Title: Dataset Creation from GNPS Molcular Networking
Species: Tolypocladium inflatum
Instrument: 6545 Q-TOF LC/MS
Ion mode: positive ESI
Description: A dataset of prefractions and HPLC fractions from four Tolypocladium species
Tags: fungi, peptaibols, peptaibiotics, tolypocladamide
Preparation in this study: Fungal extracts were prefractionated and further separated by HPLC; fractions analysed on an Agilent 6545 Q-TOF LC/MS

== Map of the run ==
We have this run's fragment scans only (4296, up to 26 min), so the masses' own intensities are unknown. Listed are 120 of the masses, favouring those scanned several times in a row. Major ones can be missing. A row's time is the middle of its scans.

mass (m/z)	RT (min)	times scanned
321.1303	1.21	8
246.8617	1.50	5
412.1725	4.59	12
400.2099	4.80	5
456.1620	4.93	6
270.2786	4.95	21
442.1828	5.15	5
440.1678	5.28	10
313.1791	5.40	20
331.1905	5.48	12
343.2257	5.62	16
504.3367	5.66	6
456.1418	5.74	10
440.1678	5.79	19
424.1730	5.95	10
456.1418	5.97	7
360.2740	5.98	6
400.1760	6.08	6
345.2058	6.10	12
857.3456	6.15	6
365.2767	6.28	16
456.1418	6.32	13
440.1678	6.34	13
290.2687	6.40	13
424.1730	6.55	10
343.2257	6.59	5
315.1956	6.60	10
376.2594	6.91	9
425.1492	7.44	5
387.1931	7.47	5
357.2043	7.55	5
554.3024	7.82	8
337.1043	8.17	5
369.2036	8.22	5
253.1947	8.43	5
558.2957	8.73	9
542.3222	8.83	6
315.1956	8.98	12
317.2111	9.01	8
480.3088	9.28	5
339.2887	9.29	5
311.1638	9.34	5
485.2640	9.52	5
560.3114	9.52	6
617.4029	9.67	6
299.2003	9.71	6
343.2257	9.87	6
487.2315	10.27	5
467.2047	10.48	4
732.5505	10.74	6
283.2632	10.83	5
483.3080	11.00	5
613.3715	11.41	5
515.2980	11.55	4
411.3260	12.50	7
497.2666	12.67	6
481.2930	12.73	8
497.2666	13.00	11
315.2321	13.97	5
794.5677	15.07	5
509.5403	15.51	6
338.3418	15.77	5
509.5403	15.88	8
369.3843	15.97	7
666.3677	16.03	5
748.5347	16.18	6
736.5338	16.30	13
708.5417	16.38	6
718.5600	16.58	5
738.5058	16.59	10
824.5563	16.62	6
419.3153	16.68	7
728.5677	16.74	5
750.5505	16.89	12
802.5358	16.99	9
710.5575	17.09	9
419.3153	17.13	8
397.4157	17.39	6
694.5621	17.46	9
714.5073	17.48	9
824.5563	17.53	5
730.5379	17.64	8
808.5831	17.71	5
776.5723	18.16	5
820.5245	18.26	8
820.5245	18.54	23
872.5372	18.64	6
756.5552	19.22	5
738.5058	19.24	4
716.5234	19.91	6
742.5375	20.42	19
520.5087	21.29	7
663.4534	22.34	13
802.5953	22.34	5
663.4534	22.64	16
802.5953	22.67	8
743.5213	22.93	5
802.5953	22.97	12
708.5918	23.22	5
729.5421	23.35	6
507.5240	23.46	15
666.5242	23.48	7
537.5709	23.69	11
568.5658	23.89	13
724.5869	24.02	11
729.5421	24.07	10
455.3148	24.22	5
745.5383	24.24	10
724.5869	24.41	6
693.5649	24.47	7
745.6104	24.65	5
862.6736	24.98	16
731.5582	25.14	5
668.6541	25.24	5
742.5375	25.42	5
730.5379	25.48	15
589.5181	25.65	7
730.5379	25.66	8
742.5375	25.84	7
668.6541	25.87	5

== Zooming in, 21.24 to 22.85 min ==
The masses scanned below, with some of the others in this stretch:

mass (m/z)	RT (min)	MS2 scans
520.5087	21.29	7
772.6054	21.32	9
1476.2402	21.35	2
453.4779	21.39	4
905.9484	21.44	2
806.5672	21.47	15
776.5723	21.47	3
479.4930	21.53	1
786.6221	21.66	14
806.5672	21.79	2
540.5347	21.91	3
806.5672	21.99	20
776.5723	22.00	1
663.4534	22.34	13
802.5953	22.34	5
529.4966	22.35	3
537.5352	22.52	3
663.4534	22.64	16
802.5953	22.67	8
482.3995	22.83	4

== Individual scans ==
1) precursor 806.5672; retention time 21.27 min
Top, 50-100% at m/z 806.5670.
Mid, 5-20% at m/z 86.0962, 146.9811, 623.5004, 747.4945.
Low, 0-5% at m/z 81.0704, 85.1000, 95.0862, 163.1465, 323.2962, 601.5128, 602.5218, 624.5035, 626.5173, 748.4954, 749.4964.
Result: Best ion formula, uncertain: C44H82NNaO8P+. (p = 0.74). Likely class: Glycerophospholipids.
Peak assignments:
- 806.5670 precursor
- 747.4945 C41H73NaO8P+
- 146.9811 C2H5NaO4P+
- 95.0862 C7H11+
- 86.0962 C5H12N+

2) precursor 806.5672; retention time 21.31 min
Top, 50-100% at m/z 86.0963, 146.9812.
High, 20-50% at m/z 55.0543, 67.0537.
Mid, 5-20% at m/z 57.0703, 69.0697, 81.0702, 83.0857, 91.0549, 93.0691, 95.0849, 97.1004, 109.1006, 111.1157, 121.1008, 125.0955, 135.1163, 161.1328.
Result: Likely formula C44H82NO8P ([M+Na]+, ion C44H82NNaO8P+). (p = 0.76).
Peak assignments:
- 161.1328 C12H17+
- 146.9812 C2H5NaO4P+
- 135.1163 C10H15+
- 125.0955 C8H13O+
- 121.1008 C9H13+
- 109.1006 C8H13+
- 97.1004 C7H13+
- 95.0849 C7H11+
- 93.0691 C7H9+
- 91.0549 C7H7+
- 86.0963 C5H12N+
- 83.0857 C6H11+
- 81.0702 C6H9+
- 69.0697 C5H9+
- 67.0537 C5H7+
- 57.0703 C4H9+
- 55.0543 C4H7+

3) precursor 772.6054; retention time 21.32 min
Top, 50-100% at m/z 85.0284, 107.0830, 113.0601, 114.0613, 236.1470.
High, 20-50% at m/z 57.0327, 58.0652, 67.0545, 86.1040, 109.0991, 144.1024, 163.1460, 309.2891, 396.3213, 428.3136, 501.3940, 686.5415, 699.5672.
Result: Small ions: 144.1024 C7H14NO2+, 113.0601 C6H9O2+, 85.0284 C4H5O2+, 67.0545 C5H7+, 58.0652 C3H8N+. Formula: undetermined. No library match.

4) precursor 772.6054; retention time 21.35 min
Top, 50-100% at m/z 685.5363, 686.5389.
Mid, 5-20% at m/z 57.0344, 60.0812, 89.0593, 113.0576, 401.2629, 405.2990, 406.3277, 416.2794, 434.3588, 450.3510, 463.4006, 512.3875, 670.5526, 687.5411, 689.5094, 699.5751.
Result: Small ions: 89.0593 C4H9O2+, 60.0812 C3H10N+. Formula: undetermined. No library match.

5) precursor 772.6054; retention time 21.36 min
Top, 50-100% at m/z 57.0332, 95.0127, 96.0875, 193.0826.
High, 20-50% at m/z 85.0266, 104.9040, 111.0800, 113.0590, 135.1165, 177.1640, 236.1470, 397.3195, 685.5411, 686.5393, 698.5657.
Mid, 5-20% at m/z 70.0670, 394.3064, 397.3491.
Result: Small ions: 135.1165 C10H15+, 111.0800 C7H11O+, 95.0127 C5H3O2+, 57.0332 C3H5O+. Formula: undetermined. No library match.

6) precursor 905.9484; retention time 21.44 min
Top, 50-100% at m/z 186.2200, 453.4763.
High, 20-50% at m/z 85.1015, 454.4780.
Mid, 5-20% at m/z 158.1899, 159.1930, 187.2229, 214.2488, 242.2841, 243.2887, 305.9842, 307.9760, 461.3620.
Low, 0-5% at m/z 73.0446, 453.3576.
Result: Best ion formula, uncertain: C58H121N4O2+.

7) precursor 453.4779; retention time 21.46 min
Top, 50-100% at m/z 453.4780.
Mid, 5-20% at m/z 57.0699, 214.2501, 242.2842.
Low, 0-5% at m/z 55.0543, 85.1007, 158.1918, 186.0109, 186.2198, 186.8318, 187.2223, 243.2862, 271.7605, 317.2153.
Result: Likely formula C29H60N2O ([M+H]+, ion C29H61N2O+). A better scan would help confirm this. (p = 0.90).
Candidates for C29H60N2O [M+H]+, with the chance of each:
- 1-dodecyl-3-hexadecylurea, CCCCCCCCCCCCCCCCNC(=O)NCCCCCCCCCCCC, p=0.39
- not listed, p=0.61
Peak assignments:
- 453.4780 precursor
- 242.2842 C16H36N+
- 85.1007 C6H13+
- 57.0699 C4H9+
- 55.0543 C4H7+

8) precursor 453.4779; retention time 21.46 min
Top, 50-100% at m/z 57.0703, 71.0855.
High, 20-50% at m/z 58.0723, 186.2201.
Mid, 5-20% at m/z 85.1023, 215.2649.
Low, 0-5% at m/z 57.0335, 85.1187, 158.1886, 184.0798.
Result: [M+H]+ of C29H60N2O; a weak lead is 1-dodecyl-3-hexadecylurea, CCCCCCCCCCCCCCCCNC(=O)NCCCCCCCCCCCC or something close to it. A better scan would help confirm this. (p = 0.69).
Peak assignments:
- 71.0855 C5H11+
- 57.0703 C4H9+

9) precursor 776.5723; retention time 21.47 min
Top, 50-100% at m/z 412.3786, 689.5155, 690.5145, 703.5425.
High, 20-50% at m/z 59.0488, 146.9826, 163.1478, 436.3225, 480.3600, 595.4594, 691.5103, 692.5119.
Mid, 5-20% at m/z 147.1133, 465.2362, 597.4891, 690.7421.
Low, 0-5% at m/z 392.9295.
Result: Small ions: 163.1478 C12H19+, 147.1133 C6H15N2O2+, 59.0488 C3H7O+. Formula: undetermined. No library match.

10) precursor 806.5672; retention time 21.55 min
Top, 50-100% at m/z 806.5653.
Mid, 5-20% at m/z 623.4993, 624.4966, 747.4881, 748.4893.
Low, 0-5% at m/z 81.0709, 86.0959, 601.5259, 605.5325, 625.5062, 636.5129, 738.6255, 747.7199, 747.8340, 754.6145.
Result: Best ion formula, uncertain: C44H82NNaO8P+. (p = 0.81). Likely class: Glycerophospholipids.
Peak assignments:
- 806.5653 precursor
- 86.0959 C5H12N+
- 81.0709 C6H9+

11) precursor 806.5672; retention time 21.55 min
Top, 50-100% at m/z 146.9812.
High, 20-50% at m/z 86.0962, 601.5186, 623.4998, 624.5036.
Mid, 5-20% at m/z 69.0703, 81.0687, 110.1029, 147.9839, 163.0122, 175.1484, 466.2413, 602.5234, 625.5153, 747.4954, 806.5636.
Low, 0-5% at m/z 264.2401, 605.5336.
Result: Best ion formula, uncertain: C44H82NNaO8P+. (p = 0.63).
Peak assignments:
- 806.5636 precursor
- 747.4954 C41H73NaO8P+
- 175.1484 C13H19+
- 163.0122 C3H9NaO4P+
- 146.9812 C2H5NaO4P+
- 86.0962 C5H12N+
- 69.0703 C5H9+

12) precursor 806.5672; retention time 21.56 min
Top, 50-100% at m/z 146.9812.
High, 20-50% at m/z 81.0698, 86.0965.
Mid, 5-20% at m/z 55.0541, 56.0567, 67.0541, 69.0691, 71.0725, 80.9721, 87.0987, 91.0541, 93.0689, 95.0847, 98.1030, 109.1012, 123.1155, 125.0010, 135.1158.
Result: Likely formula C44H82NO8P ([M+Na]+, ion C44H82NNaO8P+). (p = 0.74). Likely class: Glycerophospholipids.
Peak assignments:
- 146.9812 C2H5NaO4P+
- 109.1012 C8H13+
- 95.0847 C7H11+
- 93.0689 C7H9+
- 91.0541 C7H7+
- 86.0965 C5H12N+
- 81.0698 C6H9+
- 69.0691 C5H9+
- 67.0541 C5H7+
- 55.0541 C4H7+

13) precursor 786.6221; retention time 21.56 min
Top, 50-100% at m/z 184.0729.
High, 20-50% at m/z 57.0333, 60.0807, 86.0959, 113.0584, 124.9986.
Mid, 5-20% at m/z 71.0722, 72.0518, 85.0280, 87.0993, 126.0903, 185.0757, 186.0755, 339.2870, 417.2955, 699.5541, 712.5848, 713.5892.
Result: Small ions: 86.0959 C5H12N+, 85.0280 C4H5O2+, 60.0807 C3H10N+, 57.0333 C3H5O+. Formula: undetermined. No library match.

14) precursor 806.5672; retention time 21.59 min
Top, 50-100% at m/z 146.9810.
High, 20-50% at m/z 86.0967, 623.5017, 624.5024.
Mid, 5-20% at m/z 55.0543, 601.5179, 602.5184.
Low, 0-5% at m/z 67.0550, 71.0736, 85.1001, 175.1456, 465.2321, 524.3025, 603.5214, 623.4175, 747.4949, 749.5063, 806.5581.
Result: Likely formula C44H82NO8P ([M+Na]+, ion C44H82NNaO8P+). (p = 0.80).
Peak assignments:
- 806.5581 precursor
- 146.9810 C2H5NaO4P+
- 86.0967 C5H12N+
- 55.0543 C4H7+

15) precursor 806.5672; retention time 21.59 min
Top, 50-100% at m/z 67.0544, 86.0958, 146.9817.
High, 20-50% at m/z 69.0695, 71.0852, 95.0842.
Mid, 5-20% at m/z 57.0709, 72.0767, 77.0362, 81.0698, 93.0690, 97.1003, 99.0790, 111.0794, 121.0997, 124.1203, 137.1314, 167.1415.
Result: Likely formula C44H82NO8P ([M+Na]+, ion C44H82NNaO8P+). (p = 0.74).
Peak assignments:
- 167.1415 C9H20NaO+
- 146.9817 C2H5NaO4P+
- 97.1003 C7H13+
- 93.0690 C7H9+
- 86.0958 C5H12N+
- 81.0698 C6H9+
- 71.0852 C5H11+
- 69.0695 C5H9+
- 67.0544 C5H7+
- 57.0709 C4H9+

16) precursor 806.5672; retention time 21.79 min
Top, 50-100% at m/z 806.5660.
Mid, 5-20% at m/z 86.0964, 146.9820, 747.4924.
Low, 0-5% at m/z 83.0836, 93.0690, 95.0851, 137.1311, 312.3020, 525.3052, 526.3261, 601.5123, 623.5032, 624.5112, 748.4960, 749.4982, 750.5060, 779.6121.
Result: Best ion formula, uncertain: C44H82NNaO8P+. (p = 0.74).
Peak assignments:
- 806.5660 precursor
- 750.5060 C40H74NNaO8P+
- 747.4924 C41H73NaO8P+
- 526.3261 C26H50NNaO6P+
- 146.9820 C2H5NaO4P+
- 95.0851 C7H11+
- 93.0690 C7H9+
- 86.0964 C5H12N+

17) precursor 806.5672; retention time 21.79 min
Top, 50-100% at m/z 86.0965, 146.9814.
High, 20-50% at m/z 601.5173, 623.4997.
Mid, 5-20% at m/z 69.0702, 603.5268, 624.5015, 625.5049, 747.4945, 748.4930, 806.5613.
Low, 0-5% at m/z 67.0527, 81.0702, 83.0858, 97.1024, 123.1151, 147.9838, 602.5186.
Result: Likely formula C44H82NO8P ([M+Na]+, ion C44H82NNaO8P+). (p = 0.82). Likely class: Glycerophospholipids.
Peak assignments:
- 806.5613 precursor
- 747.4945 C41H73NaO8P+
- 146.9814 C2H5NaO4P+
- 86.0965 C5H12N+
- 81.0702 C6H9+
- 69.0702 C5H9+

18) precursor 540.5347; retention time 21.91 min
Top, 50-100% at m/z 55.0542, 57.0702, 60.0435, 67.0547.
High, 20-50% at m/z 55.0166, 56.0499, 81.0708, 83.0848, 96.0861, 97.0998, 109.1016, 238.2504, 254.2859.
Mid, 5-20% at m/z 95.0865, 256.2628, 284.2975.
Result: Best ion formula, uncertain: C34H70NO3+. (p = 0.64).
Peak assignments:
- 256.2628 C16H34NO+
- 109.1016 C8H13+
- 95.0865 C7H11+
- 83.0848 C6H11+
- 81.0708 C6H9+
- 67.0547 C5H7+
- 60.0435 C2H6NO+
- 57.0702 C4H9+
- 56.0499 C3H6N+
- 55.0542 C4H7+

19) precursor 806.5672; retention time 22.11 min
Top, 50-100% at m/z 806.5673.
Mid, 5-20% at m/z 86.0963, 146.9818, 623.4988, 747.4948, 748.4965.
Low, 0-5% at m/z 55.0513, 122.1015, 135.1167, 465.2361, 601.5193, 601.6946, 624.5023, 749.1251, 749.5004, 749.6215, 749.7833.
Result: Best ion formula, uncertain: C44H82NNaO8P+. (p = 0.74).
Peak assignments:
- 806.5673 precursor
- 747.4948 C41H73NaO8P+
- 601.5193 C39H69O4+
- 465.2361 C23H39NaO6P+
- 146.9818 C2H5NaO4P+
- 135.1167 C10H15+
- 86.0963 C5H12N+

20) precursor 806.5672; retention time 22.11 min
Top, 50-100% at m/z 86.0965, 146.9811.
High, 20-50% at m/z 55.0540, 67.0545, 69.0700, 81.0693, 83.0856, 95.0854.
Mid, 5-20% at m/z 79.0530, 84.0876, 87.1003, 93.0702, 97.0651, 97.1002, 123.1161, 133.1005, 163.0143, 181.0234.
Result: Likely formula C44H82NO8P ([M+Na]+, ion C44H82NNaO8P+). (p = 0.75).
Peak assignments:
- 181.0234 C3H11NaO5P+
- 146.9811 C2H5NaO4P+
- 133.1005 C10H13+
- 123.1161 C9H15+
- 97.1002 C7H13+
- 97.0651 C6H9O+
- 95.0854 C7H11+
- 93.0702 C7H9+
- 86.0965 C5H12N+
- 83.0856 C6H11+
- 81.0693 C6H9+
- 69.0700 C5H9+
- 67.0545 C5H7+
- 55.0540 C4H7+

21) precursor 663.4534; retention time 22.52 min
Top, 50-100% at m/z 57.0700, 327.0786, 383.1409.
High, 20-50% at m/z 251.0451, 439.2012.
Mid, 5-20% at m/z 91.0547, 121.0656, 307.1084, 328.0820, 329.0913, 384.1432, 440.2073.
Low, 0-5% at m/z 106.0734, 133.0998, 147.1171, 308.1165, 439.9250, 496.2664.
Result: Likely formula C42H63O4P ([M+H]+, ion C42H64O4P+). (p = 0.96).
Candidates for C42H63O4P [M+H]+, with the chance of each:
- Tris(2,4-di-tert-butylphenyl)phosphate, CC(C)(C)c1ccc(OP(=O)(Oc2ccc(C(C)(C)C)cc2C(C)(C)C)Oc2ccc(C(C)(C)C)cc2C(C)(C)C)c(C(C)(C)C)c1, p=0.46
- tris[2-(2,4,4-trimethylpentan-2-yl)phenyl] phosphate, CC(C)(C)CC(C)(C)c1ccccc1OP(=O)(Oc1ccccc1C(C)(C)CC(C)(C)C)Oc1ccccc1C(C)(C)CC(C)(C)C, p=0.05
- not listed, p=0.49
Peak assignments:
- 383.1409 C22H24O4P+
- 327.0786 C18H16O4P+
- 307.1084 C16H20O4P+
- 147.1171 C11H15+
- 121.0656 C8H9O+
- 91.0547 C7H7+
- 57.0700 C4H9+

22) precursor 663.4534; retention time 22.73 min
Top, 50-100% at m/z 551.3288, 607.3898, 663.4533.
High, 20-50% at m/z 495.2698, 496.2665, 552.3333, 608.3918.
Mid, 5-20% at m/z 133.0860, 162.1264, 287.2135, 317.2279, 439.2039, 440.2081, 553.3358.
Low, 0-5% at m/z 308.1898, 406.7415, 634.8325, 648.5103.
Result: Neutral formula C42H63O4P ([M+H]+); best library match Tris(2,4-di-tert-butylphenyl)phosphate, SMILES CC(C)(C)c1ccc(OP(=O)(Oc2ccc(C(C)(C)C)cc2C(C)(C)C)Oc2ccc(C(C)(C)C)cc2C(C)(C)C)c(C(C)(C)C)c1.
Peak assignments:
- 663.4533 precursor
- 607.3898 C38H56O4P+
- 551.3288 C34H48O4P+
- 439.2039 C26H32O4P+

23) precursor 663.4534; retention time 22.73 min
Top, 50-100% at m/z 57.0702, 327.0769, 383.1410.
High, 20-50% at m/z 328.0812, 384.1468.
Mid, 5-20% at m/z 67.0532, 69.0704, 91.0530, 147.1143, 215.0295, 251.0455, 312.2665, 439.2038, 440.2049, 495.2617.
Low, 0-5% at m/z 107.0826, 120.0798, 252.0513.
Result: Likely formula C42H63O4P ([M+H]+, ion C42H64O4P+). (p = 0.94).
Candidates for C42H63O4P [M+H]+, with the chance of each:
- Tris(2,4-di-tert-butylphenyl)phosphate, CC(C)(C)c1ccc(OP(=O)(Oc2ccc(C(C)(C)C)cc2C(C)(C)C)Oc2ccc(C(C)(C)C)cc2C(C)(C)C)c(C(C)(C)C)c1, p=0.46
- tris[2-(2,4,4-trimethylpentan-2-yl)phenyl] phosphate, CC(C)(C)CC(C)(C)c1ccccc1OP(=O)(Oc1ccccc1C(C)(C)CC(C)(C)C)Oc1ccccc1C(C)(C)CC(C)(C)C, p=0.05
- not listed, p=0.49
Peak assignments:
- 439.2038 C26H32O4P+
- 383.1410 C22H24O4P+
- 327.0769 C18H16O4P+
- 69.0704 C5H9+
- 67.0532 C5H7+
- 57.0702 C4H9+

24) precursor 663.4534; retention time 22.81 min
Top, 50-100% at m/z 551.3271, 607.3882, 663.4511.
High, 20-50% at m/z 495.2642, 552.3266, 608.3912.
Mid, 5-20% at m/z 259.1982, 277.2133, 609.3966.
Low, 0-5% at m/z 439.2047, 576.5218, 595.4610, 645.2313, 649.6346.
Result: Ion formula C42H64O4P+; adduct and structure open. A better scan would help confirm this.

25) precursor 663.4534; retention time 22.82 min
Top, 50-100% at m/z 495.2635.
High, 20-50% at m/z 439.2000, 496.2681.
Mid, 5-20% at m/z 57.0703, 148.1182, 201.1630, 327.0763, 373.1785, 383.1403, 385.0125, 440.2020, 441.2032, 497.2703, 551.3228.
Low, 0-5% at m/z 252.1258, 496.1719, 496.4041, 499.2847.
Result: Ion formula C42H64O4P+; adduct and structure open. A better scan would help confirm this.

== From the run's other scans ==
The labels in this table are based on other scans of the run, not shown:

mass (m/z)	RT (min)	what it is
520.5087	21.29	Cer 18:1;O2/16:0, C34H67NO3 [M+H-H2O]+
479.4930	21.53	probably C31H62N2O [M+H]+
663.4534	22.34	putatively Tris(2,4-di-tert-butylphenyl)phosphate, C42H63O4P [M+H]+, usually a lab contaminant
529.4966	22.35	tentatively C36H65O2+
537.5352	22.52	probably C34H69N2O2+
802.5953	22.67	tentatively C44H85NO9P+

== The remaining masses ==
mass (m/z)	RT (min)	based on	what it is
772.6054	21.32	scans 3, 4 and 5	unassigned
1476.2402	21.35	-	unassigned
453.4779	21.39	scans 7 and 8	tentatively 1-dodecyl-3-hexadecylurea or an isomer, C29H60N2O [M+H]+, usually a lab contaminant
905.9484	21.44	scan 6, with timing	probably [2M+H]+ of the molecule that gives 453.4779 (tentatively 1-dodecyl-3-hexadecylurea or an isomer), usually a lab contaminant
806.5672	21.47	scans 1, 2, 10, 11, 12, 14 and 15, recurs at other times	probably C44H82NO8P [M+Na]+ (perhaps background, or a peak's tail)
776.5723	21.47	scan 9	unassigned
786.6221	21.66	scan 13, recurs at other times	unassigned (perhaps background, or a peak's tail)
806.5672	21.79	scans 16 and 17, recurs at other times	probably C44H82NO8P [M+Na]+ (perhaps background, or a peak's tail)
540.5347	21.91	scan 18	tentatively C34H70NO3+
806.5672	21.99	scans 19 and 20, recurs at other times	probably C44H82NO8P [M+Na]+ (perhaps background, or a peak's tail)
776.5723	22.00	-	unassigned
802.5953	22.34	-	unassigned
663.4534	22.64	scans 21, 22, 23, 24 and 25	putatively Tris(2,4-di-tert-butylphenyl)phosphate, C42H63O4P [M+H]+, usually a lab contaminant
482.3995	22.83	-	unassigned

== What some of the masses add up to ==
- At 21.39 min, 2 masses probably come from one molecule, tentatively 1-dodecyl-3-hexadecylurea or an isomer (C29H60N2O), usually a lab contaminant: 453.4779 [M+H]+ and 905.9484 [2M+H]+.